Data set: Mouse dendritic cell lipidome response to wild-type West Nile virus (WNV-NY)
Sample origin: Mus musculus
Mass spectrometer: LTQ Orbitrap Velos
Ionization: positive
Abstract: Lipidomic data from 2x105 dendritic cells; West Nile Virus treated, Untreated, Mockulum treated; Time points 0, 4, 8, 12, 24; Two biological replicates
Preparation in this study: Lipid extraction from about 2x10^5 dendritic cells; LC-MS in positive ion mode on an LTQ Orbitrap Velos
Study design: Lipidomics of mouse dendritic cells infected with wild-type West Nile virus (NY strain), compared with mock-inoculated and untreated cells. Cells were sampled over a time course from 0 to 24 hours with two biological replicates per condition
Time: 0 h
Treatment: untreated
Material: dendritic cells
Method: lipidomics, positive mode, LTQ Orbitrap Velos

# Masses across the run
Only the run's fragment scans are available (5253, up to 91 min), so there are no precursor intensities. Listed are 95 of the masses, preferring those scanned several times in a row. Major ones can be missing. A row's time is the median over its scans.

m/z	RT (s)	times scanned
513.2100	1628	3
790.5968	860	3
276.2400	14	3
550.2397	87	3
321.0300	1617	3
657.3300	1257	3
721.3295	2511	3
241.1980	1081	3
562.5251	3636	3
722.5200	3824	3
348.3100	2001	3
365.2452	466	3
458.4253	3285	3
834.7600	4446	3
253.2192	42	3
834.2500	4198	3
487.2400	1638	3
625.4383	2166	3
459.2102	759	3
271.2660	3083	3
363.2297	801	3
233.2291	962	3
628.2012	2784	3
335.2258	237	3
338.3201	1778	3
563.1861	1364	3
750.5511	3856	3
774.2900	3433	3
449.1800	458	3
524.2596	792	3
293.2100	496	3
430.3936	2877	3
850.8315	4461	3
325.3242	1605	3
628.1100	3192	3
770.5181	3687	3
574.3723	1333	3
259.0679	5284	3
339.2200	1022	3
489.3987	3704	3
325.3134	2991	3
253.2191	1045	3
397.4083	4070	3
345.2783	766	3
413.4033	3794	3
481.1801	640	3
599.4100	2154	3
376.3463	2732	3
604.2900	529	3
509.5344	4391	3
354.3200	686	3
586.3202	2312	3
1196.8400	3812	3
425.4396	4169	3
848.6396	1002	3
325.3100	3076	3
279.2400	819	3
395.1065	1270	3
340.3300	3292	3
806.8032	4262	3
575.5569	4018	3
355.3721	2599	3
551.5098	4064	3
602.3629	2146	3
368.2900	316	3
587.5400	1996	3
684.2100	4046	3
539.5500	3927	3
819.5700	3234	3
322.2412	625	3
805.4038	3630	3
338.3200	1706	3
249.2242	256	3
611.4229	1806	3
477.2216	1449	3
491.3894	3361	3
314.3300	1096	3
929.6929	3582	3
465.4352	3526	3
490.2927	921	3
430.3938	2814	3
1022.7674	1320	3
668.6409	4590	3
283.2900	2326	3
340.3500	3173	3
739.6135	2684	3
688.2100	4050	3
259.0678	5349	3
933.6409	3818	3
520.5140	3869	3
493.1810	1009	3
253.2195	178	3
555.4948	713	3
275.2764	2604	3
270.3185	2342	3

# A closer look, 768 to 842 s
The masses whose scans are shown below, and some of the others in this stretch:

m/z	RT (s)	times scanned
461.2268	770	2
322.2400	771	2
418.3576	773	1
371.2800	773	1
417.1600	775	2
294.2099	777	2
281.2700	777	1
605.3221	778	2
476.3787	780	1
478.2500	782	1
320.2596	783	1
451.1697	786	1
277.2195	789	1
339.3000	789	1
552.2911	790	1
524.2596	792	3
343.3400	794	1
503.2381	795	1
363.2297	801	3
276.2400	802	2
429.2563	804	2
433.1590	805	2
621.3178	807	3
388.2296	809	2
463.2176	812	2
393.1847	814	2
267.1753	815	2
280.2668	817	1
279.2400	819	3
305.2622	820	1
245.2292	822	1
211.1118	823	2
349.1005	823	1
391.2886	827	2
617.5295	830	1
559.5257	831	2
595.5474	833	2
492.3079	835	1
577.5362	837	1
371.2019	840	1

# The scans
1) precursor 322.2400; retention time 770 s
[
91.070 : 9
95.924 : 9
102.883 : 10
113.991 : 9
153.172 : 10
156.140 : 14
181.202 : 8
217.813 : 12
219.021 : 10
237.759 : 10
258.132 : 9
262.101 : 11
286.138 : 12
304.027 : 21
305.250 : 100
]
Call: Ion formula probably C19H32NO3+. This scan alone may not settle the call.

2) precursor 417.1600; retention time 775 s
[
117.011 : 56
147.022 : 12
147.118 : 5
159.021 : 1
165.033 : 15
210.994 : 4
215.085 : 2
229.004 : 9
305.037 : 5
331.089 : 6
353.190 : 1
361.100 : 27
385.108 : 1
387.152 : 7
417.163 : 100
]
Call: Tentatively CC(C)(C)c1ccc(OP2OCC3(COP(O)OC3)CO2)c(C(C)(C)C)c1 or a related isomer (C19H30O6P2, [M+H]+). (p = 0.52).
Candidates for C19H30O6P2 [M+H]+, with the chance of each:
CC(C)(C)c1ccc(OP2OCC3(COP(O)OC3)CO2)c(C(C)(C)C)c1, p=35%
CC(C)(C)c1cccc(C(C)(C)C)c1OP1OCC2(COP(O)OC2)CO1 (in silico), p=3%
something else, p=62%
Fragment ions:
147.022 C5H8O3P+
147.118 C11H15+
210.994 C5H9O5P2+
229.004 C5H11O6P2+
305.037 C11H15O6P2+
331.089 C14H21O5P2+
361.100 C15H23O6P2+
387.152 C18H29O5P2+
417.163 C19H31O6P2+ precursor

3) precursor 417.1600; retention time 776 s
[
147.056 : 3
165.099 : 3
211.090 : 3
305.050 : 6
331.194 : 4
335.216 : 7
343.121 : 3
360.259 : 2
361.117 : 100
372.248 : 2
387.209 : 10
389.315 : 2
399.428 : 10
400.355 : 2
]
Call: The ion is C19H31O6P2+. This scan alone may not settle the call. Some main peaks are unassigned, so the spectrum may be mixed.

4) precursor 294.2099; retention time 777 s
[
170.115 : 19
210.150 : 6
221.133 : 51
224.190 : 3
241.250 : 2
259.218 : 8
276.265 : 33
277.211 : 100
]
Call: Ion formula probably C17H28NO3+. This scan alone may not settle the call. Some main peaks are unassigned, so the spectrum may be mixed.

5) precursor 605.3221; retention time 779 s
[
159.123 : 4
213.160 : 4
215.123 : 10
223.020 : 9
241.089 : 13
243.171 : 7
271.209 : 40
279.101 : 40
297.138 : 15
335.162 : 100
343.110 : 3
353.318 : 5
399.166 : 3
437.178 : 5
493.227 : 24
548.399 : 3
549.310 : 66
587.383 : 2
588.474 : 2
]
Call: Likely Bis (2,4-di-tert-butylphenyl) pentaerythritol diphosphite, CC(C)(C)c1ccc(OP2OCC3(CO2)COP(Oc2ccc(C(C)(C)C)cc2C(C)(C)C)OC3)c(C(C)(C)C)c1 (C33H50O6P2, [M+H]+). This scan alone may not settle the call. (p = 0.73).
Candidates for C33H50O6P2 [M+H]+, with the chance of each:
Bis (2,4-di-tert-butylphenyl) pentaerythritol diphosphite, CC(C)(C)c1ccc(OP2OCC3(CO2)COP(Oc2ccc(C(C)(C)C)cc2C(C)(C)C)OC3)c(C(C)(C)C)c1, p=73%
something else, p=27%
Fragment ions:
241.089 C15H13O3+
271.209 C19H27O+

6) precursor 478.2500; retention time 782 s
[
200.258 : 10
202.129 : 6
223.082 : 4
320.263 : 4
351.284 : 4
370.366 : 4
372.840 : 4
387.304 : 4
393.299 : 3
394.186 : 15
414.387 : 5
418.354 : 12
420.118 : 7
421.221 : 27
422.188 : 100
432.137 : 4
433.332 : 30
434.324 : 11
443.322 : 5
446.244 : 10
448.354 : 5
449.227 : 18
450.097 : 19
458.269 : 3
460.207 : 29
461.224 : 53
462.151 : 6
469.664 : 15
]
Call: Neutral losses: NH3 to 461.224, C4H8 to 422.188. Ranked ion formulas (unconfirmed): C31H32N3O2+ 0.33.

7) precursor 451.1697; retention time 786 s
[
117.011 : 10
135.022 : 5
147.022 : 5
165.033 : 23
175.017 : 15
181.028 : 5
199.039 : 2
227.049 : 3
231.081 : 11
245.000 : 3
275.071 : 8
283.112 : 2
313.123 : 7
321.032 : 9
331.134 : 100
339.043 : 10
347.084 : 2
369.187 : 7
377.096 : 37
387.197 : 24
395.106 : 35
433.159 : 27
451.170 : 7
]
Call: Neutral losses: H2O to 433.159, C4H8 to 395.106. Ranked ion formulas (unconfirmed): C26H28O5P+ 0.15.

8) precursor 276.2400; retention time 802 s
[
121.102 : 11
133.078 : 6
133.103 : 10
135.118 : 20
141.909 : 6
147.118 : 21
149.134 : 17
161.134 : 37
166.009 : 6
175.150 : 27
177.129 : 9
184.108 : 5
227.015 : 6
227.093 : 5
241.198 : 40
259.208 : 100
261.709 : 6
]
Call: Unassigned.

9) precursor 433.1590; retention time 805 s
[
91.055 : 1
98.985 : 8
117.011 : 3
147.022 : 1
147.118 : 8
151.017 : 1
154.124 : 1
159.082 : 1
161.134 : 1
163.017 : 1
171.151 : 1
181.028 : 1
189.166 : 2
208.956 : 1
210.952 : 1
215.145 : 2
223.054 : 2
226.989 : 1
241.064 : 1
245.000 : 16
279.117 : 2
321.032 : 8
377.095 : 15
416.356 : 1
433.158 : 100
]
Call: Neutral losses: C4H8 to 377.095. Small ions: 161.134 C12H17+, 147.118 C11H15+.

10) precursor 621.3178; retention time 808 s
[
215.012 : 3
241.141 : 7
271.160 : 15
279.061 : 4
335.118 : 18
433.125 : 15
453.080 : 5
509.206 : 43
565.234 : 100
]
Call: The ion is C33H51O7P2+. This scan alone may not settle the call. Some main peaks are unassigned, so the spectrum may be mixed.

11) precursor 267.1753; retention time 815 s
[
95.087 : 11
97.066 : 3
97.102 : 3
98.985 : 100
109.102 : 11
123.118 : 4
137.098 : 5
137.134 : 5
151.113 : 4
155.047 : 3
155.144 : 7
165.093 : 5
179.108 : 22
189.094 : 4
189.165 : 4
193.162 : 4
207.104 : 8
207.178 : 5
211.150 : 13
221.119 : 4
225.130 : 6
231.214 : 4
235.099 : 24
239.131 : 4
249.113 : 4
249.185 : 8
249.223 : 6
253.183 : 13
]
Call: Small ions: 109.102 C8H13+, 95.087 C7H11+.

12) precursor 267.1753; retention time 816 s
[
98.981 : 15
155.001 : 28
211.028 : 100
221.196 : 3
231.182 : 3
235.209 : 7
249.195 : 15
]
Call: Ion formula probably C12H28O4P+. This scan alone may not settle the call. Some main peaks are unassigned, so the spectrum may be mixed.

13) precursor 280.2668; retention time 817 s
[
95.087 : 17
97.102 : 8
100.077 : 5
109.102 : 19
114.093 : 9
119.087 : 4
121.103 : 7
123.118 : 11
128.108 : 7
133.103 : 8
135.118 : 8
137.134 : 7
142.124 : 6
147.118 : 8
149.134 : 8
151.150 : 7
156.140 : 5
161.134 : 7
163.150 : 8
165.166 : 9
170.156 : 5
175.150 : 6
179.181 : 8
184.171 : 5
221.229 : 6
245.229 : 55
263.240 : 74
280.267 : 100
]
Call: Tentatively the lipid FA 18:2 amide (C18H33NO, [M+H]+). (p = 0.58).
Fragment ions:
95.087 C7H11+
97.102 C7H13+
100.077 C5H10NO+
109.102 C8H13+
114.093 C6H12NO+
119.087 C9H11+
121.103 C9H13+
123.118 C9H15+
128.108 C7H14NO+
133.103 C10H13+
135.118 C10H15+
137.134 C10H17+
142.124 C8H16NO+
147.118 C11H15+
149.134 C11H17+
151.150 C11H19+
156.140 C9H18NO+
163.150 C12H19+
165.166 C12H21+
170.156 C10H20NO+
179.181 C13H23+
184.171 C11H22NO+
221.229 C16H29+
245.229 C18H29+
263.240 C18H31O+
280.267 C18H34NO+ precursor

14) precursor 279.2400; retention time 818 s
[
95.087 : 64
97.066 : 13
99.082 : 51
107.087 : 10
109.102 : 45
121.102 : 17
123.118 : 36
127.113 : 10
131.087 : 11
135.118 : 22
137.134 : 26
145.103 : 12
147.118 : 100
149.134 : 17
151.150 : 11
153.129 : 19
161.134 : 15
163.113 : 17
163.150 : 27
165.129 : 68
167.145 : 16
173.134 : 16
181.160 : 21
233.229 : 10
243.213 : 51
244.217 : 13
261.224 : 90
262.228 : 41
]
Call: No annotation.

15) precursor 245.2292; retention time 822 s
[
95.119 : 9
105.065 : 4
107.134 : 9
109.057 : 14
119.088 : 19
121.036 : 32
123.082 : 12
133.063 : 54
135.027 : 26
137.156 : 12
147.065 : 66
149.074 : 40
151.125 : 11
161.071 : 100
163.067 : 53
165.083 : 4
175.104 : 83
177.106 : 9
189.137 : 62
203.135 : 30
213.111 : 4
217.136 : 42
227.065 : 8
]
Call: Ion formula probably C18H29+. This scan alone may not settle the call. Some main peaks are unassigned, so the spectrum may be mixed.

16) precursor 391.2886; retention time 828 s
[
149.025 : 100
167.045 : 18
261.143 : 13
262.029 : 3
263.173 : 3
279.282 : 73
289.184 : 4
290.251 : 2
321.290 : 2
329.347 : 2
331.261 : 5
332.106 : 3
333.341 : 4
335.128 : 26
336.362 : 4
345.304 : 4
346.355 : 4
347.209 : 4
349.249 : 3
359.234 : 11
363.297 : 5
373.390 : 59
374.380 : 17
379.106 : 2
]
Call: Ion formula probably C24H39O4+. Some main peaks are unassigned, so the spectrum may be mixed.

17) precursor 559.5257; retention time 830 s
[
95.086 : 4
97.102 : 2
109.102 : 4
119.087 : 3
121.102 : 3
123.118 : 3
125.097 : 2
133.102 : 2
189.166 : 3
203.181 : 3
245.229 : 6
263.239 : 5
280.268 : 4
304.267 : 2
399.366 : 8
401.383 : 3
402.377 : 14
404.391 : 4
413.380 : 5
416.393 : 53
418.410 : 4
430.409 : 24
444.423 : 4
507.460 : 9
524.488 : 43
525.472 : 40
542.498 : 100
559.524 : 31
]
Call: Ion formula probably C36H67N2O2+. (p = 0.81).
Fragment ions:
109.102 C8H13+
245.229 C18H29+
263.239 C18H31O+
280.268 C18H34NO+
399.366 C28H47O+
402.377 C27H48NO+
413.380 C29H49O+
416.393 C28H50NO+
430.409 C29H52NO+
444.423 C30H54NO+
524.488 C36H62NO+
542.498 C36H64NO2+
559.524 C36H67N2O2+ precursor

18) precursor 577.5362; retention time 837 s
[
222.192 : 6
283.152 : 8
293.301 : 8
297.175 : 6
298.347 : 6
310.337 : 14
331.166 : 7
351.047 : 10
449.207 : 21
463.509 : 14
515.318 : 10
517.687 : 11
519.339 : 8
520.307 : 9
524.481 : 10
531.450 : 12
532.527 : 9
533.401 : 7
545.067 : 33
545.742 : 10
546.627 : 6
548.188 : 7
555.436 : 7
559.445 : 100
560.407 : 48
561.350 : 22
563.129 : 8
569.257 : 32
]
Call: Ion formula probably C36H69N2O3+. This ion alone may not settle the call. Some main peaks are unassigned, so the spectrum may be mixed.

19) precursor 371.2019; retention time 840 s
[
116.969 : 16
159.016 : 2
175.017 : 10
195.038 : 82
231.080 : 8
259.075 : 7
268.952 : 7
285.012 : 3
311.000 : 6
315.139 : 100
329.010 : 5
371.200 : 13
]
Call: Neutral losses: C4H8 to 315.139. Ranked ion formulas (unconfirmed): C19H32O5P+ 0.13.

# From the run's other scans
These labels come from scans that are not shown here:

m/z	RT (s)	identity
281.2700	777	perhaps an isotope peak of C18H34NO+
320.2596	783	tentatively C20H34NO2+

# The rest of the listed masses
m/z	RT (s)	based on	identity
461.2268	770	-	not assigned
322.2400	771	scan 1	tentatively C19H32NO3+
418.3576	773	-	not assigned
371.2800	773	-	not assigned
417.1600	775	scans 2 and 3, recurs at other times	tentatively CC(C)(C)c1ccc(OP2OCC3(COP(O)OC3)CO2)c(C(C)(C)C)c1 or an isomer, C19H30O6P2 [M+H]+, usually a lab contaminant (perhaps background, or a peak's tail)
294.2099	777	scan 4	tentatively C17H28NO3+ (the spectrum may be mixed)
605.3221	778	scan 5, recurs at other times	likely Bis (2,4-di-tert-butylphenyl) pentaerythritol diphosphite, C33H50O6P2 [M+H]+, usually a lab contaminant (perhaps background, or a peak's tail)
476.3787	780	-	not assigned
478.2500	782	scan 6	not assigned
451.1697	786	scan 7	not assigned
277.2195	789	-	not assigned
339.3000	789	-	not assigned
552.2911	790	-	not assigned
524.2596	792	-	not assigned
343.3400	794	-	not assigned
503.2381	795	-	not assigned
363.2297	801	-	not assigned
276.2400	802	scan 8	not assigned
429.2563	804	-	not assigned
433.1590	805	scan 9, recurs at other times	not assigned (perhaps background, or a peak's tail)
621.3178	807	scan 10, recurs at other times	probably C33H51O7P2+ (the spectrum may be mixed) (perhaps background, or a peak's tail)
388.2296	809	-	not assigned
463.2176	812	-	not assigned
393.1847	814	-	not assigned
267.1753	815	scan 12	tentatively C12H28O4P+ (the spectrum may be mixed)
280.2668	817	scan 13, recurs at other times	tentatively FA 18:2 amide, C18H33NO [M+H]+ (perhaps background, or a peak's tail)
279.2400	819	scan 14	not assigned
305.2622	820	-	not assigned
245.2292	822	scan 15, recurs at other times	tentatively C18H29+ (the spectrum may be mixed) (perhaps background, or a peak's tail)
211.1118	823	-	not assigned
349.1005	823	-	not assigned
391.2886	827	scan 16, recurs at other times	tentatively C24H39O4+ (the spectrum may be mixed) (perhaps background, or a peak's tail)
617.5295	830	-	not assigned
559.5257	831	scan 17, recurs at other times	tentatively C36H67N2O2+ (perhaps background, or a peak's tail)
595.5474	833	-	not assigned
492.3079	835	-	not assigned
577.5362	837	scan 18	tentatively C36H69N2O3+ (the spectrum may be mixed)
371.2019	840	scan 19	not assigned